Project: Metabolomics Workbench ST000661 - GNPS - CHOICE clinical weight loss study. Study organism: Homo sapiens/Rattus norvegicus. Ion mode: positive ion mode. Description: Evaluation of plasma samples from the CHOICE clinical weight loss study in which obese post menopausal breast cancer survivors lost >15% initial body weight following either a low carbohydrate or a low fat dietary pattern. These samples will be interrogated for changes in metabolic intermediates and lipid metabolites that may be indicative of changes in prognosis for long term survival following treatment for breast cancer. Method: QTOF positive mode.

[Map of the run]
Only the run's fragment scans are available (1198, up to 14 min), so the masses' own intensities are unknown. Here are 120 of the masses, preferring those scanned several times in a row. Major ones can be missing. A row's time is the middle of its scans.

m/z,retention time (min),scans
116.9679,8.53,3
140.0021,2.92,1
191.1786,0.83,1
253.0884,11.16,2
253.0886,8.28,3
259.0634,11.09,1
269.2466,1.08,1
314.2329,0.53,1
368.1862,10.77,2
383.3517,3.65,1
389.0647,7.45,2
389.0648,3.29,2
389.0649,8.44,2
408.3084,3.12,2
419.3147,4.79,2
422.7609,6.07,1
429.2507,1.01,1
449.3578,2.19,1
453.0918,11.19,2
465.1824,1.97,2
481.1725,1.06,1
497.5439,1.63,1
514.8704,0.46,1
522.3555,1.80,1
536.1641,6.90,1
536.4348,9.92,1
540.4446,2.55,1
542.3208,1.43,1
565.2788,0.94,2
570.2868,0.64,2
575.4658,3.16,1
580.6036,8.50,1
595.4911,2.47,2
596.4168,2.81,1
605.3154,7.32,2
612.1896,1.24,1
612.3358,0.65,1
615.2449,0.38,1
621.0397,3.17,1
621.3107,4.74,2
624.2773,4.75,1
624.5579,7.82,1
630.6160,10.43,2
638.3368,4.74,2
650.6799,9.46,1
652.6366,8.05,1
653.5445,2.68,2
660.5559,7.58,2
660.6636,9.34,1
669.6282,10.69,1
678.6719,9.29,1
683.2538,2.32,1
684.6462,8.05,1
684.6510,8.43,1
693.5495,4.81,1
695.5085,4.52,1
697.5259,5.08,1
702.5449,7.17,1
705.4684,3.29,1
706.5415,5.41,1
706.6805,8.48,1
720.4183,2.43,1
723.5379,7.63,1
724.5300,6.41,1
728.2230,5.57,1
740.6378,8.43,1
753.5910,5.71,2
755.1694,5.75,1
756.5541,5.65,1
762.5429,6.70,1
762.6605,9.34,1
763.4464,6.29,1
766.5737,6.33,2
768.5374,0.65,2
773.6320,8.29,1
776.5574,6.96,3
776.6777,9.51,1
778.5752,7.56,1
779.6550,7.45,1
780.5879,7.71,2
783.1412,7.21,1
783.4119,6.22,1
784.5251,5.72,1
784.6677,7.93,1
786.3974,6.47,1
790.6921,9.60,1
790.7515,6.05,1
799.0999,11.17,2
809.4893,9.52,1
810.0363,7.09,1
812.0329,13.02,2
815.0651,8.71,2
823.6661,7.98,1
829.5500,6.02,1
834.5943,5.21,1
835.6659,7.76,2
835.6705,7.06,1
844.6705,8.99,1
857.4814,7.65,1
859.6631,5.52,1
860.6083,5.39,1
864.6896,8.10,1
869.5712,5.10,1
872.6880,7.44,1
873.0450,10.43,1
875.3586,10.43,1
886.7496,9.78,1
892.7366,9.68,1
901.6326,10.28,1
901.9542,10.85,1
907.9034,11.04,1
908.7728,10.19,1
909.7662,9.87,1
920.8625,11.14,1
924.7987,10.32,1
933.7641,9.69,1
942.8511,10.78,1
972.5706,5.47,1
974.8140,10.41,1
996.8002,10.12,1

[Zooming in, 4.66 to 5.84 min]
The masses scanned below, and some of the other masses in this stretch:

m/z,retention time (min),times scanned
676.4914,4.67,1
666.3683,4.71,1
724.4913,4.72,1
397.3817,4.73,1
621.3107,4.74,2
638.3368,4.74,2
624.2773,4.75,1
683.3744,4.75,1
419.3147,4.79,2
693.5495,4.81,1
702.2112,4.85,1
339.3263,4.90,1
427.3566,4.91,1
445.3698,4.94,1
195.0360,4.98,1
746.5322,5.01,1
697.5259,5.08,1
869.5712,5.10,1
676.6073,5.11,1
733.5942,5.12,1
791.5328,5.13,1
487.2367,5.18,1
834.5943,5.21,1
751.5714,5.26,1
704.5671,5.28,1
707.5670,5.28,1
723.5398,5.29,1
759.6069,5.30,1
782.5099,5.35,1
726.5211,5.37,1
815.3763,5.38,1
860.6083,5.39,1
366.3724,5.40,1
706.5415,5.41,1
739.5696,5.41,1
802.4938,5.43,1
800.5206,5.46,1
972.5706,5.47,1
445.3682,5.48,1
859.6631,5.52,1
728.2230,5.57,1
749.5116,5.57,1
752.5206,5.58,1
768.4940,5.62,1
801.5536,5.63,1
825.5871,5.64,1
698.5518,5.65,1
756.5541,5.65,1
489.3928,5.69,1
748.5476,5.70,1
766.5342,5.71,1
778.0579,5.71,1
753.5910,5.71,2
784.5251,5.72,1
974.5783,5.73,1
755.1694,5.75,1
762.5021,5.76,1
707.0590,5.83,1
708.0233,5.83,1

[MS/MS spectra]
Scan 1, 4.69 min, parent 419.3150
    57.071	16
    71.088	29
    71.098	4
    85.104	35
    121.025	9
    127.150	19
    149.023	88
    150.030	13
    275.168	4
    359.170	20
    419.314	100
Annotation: Composition C26H43O4+; not identified further. A better scan would help confirm this.

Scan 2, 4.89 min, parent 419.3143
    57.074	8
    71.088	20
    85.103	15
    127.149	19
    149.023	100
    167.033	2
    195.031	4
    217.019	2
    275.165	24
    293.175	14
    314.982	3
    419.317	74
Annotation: [M+H]+ of C26H42O4; probably Diisononyl phthalate, CC(C)CCCCCCOC(=O)c1ccccc1C(=O)OCCCCCCC(C)C or a near isomer. (p = 0.76). Likely class: Benzene and substituted derivatives.
Annotated peaks: 127.149: C9H19+ | 149.023: C8H5O3+ | 275.165: C17H23O3+ | 293.175: C17H25O4+ | 419.317: C26H43O4+ (precursor)

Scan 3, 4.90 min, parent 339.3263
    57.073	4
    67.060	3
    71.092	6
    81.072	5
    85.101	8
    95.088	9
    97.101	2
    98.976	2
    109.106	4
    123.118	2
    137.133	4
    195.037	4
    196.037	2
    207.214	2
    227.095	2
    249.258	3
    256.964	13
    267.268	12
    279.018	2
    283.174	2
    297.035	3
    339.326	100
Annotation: Composition C22H43O2+; not identified further.

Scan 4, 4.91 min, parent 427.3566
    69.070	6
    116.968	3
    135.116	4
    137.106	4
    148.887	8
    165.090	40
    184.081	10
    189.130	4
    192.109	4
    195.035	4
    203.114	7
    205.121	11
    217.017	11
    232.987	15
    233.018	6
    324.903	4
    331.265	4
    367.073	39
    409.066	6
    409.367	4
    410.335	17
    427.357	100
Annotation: Tentative composition C29H47O2+. A better scan would help confirm this.

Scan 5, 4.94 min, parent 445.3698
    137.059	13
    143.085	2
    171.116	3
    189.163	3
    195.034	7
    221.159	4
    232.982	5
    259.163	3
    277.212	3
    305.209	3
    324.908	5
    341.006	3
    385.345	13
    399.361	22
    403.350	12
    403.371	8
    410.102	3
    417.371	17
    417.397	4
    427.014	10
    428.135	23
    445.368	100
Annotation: Tentative composition C29H49O3+. A better scan would help confirm this.

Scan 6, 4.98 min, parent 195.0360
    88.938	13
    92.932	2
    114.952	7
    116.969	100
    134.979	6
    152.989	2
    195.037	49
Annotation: Likely inorganic or metal-containing ion. (p = 0.80)

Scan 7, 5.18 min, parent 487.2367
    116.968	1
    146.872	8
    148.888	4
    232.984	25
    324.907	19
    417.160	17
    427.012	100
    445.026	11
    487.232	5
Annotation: Tentative composition C24H41O6P2+. A better scan would help confirm this. Some main peaks are unassigned, so the spectrum may be mixed.

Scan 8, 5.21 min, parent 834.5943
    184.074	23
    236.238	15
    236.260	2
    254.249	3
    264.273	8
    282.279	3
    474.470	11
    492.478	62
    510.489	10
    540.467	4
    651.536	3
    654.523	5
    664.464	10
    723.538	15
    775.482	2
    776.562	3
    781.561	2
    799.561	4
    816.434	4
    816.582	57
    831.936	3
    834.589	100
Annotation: Mass differences fit H2O to 816.582, C12H20O10 to 510.489.

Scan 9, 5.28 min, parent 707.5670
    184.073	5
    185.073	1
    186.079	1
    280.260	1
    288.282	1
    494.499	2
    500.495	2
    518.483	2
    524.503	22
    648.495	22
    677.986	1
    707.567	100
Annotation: Mass differences fit C3H9N to 648.495. Tentative formulas, best first: C38H80N2O7P+, score 0.11.

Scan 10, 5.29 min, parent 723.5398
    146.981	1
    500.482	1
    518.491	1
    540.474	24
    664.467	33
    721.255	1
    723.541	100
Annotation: A weak lead: SM 34:2;O2, C39H77N2O6P, [M+Na]+. (p = 0.55).
Annotated peaks: 540.474: C34H63NNaO2+ | 664.467: C36H68NNaO6P+ | 723.541: C39H77N2NaO6P+ (precursor)

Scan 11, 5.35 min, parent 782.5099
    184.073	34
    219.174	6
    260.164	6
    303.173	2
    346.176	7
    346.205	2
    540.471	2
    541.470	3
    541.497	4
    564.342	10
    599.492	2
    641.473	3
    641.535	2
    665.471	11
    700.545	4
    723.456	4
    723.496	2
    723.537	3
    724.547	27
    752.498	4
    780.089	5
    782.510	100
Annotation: Tentative composition C44H74NNaO7P+. This ion alone may not settle the call. (p = 0.53).
Annotated peaks: 219.174: C15H23O+ | 346.176: C14H30NNaO5P+ | 752.498: C43H72NNaO6P+ | 782.510: C44H74NNaO7P+ (precursor)

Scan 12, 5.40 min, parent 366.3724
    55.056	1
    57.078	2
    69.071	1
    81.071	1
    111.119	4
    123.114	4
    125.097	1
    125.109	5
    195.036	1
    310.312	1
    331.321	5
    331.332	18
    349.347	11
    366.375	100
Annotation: Tentative composition C24H48NO+.

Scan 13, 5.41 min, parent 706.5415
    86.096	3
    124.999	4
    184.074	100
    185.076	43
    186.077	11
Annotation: [M+H]+ of PC 30:0, C38H76NO8P (rule-based lipid annotation).
Annotated peaks: 184.074: C5H15NO4P+

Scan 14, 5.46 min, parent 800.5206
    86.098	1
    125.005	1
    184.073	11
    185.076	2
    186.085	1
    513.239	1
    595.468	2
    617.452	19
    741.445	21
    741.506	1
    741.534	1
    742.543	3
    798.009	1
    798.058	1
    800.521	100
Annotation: A weak lead: PC 36:6, C44H76NO8P, [M+Na]+. (p = 0.59).
Annotated peaks: 741.445: C41H67NaO8P+ | 800.521: C44H76NNaO8P+ (precursor)

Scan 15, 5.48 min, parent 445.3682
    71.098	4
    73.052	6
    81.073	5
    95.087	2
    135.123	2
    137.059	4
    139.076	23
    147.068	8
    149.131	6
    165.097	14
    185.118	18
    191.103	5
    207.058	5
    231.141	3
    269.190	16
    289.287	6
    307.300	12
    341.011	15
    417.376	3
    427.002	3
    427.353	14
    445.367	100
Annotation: Tentative composition C29H49O3+.

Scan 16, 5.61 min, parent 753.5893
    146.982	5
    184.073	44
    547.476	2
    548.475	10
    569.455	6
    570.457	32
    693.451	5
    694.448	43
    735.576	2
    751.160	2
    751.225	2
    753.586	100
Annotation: Likely formula C43H81N2O6P ([M+H]+, ion C43H82N2O6P+).

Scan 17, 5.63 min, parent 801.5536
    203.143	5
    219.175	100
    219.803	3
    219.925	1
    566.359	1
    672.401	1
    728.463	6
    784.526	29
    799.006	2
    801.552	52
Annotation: [M+NH4]+ of C48H69N3O6; best candidate, uncertain: Irganox 3114, CC(C)(C)c1cc(Cn2c(=O)n(Cc3cc(C(C)(C)C)c(O)c(C(C)(C)C)c3)c(=O)n(Cc3cc(C(C)(C)C)c(O)c(C(C)(C)C)c3)c2=O)cc(C(C)(C)C)c1O. (p = 0.66). Likely class: Benzene and substituted derivatives.
Annotated peaks: 203.143: C14H19O+ | 219.175: C15H23O+ | 728.463: C44H62N3O6+ | 784.526: C48H70N3O6+ | 801.552: C48H73N4O6+ (precursor)
Structure candidates for C48H69N3O6 [M+NH4]+, most likely first: Irganox 3114, CC(C)(C)c1cc(Cn2c(=O)n(Cc3cc(C(C)(C)C)c(O)c(C(C)(C)C)c3)c(=O)n(Cc3cc(C(C)(C)C)c(O)c(C(C)(C)C)c3)c2=O)cc(C(C)(C)C)c1O 0.66 | other 0.34

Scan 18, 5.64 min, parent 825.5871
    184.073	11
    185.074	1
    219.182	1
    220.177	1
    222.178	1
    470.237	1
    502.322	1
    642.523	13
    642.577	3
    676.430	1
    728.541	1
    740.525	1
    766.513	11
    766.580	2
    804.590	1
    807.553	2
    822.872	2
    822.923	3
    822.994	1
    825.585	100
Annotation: Likely formula C47H83N2O6P ([M+Na]+, ion C47H83N2NaO6P+). (p = 0.85). Likely class: Sphingolipids.
Annotated peaks: 766.513: C44H74NNaO6P+ | 825.585: C47H83N2NaO6P+ (precursor)

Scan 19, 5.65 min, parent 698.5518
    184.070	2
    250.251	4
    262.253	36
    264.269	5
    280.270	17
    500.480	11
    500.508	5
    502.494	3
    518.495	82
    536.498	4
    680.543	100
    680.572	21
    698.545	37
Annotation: Tentative composition C40H76NO8+. A better scan would help confirm this.

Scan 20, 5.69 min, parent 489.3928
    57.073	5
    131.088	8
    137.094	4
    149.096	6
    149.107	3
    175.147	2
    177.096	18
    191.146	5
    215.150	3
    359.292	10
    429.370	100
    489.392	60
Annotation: Tentative composition C31H53O4+. A better scan would help confirm this.

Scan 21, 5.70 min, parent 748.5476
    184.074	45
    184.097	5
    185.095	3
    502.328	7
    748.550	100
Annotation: Likely formula C40H78NO9P ([M+H]+, ion C40H79NO9P+). (p = 0.78). Likely class: Glycerophospholipids.
Annotated peaks: 184.074: C5H15NO4P+ | 184.097: C9H14NO3+ | 748.550: C40H79NO9P+ (precursor)

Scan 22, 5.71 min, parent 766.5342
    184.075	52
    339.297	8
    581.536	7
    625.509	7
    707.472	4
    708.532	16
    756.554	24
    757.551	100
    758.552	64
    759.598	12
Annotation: Tentative composition C43H77NO8P+. A better scan would help confirm this.

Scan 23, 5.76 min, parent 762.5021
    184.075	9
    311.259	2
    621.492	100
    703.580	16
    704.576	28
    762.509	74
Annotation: Composition C43H73NO8P+; not identified further. (p = 0.98). Likely class: Glycerophospholipids.
Annotated peaks: 184.075: C12H10NO+ | 621.492: C41H65O4+ | 762.509: C43H73NO8P+ (precursor)

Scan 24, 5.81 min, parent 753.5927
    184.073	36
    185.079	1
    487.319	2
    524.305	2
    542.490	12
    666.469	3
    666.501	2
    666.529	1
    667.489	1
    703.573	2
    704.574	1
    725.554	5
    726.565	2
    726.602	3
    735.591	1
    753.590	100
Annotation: A weak lead: SM 38:4;O2, C43H81N2O6P, [M+H]+. (p = 0.68).
Annotated peaks: 184.073: C5H15NO4P+ | 487.319: C26H48O6P+ | 703.573: C39H80N2O6P+ | 753.590: C43H82N2O6P+ (precursor)

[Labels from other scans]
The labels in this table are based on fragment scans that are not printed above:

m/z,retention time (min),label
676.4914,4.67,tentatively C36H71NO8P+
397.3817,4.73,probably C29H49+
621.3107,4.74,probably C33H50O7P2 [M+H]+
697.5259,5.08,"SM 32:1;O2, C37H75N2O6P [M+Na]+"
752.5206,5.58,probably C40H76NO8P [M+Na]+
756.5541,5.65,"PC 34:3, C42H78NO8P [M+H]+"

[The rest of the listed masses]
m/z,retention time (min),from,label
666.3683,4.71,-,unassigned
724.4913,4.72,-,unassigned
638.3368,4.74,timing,probably [M+NH4]+ of the molecule that gives 621.3107 (C33H50O7P2)
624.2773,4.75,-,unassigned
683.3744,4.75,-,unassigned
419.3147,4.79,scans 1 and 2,"likely Diisononyl phthalate or an isomer, C26H42O4 [M+H]+, usually a lab contaminant"
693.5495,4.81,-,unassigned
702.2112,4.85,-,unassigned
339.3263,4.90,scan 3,probably C22H43O2+
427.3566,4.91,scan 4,tentatively C29H47O2+
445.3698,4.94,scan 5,tentatively C29H49O3+
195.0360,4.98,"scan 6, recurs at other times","probably an inorganic or metal-containing ion (perhaps background, or a peak's tail)"
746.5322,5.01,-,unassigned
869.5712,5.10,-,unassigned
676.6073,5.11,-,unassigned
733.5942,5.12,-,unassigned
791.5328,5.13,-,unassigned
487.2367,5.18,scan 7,tentatively C24H41O6P2+ (the spectrum may be mixed)
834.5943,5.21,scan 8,unassigned
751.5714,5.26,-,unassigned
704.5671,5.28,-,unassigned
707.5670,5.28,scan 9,unassigned
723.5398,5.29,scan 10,"tentatively SM 34:2;O2, C39H77N2O6P [M+Na]+"
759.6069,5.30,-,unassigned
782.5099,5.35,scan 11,tentatively C44H74NNaO7P+
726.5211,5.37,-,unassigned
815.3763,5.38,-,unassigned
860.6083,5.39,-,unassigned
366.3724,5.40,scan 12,tentatively C24H48NO+
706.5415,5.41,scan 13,"PC 30:0, C38H76NO8P [M+H]+"
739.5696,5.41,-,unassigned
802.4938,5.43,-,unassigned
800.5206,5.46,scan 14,"tentatively PC 36:6, C44H76NO8P [M+Na]+"
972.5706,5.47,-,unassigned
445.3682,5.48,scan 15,tentatively C29H49O3+
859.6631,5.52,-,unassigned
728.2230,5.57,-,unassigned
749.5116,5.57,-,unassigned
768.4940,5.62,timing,probably [M+K]+ of the molecule that gives 752.5206 (C40H76NO8P)
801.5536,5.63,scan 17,"tentatively Irganox 3114, C48H69N3O6 [M+NH4]+, usually a lab contaminant"
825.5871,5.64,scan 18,probably C47H83N2O6P [M+Na]+
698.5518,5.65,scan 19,tentatively C40H76NO8+
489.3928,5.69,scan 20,tentatively C31H53O4+
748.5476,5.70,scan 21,probably C40H78NO9P [M+H]+
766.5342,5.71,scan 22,tentatively C43H77NO8P+
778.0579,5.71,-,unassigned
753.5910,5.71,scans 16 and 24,"tentatively SM 38:4;O2, C43H81N2O6P [M+H]+"
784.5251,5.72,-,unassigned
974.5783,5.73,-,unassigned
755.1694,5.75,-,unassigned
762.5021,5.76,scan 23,C43H73NO8P+
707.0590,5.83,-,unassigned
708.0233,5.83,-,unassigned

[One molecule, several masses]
- At 4.74 min, 2 masses probably come from one molecule, C33H50O7P2: 621.3107 [M+H]+ and 638.3368 [M+NH4]+.
- At 5.58 min, 2 masses probably come from one molecule, C40H76NO8P: 752.5206 [M+Na]+ and 768.4940 [M+K]+.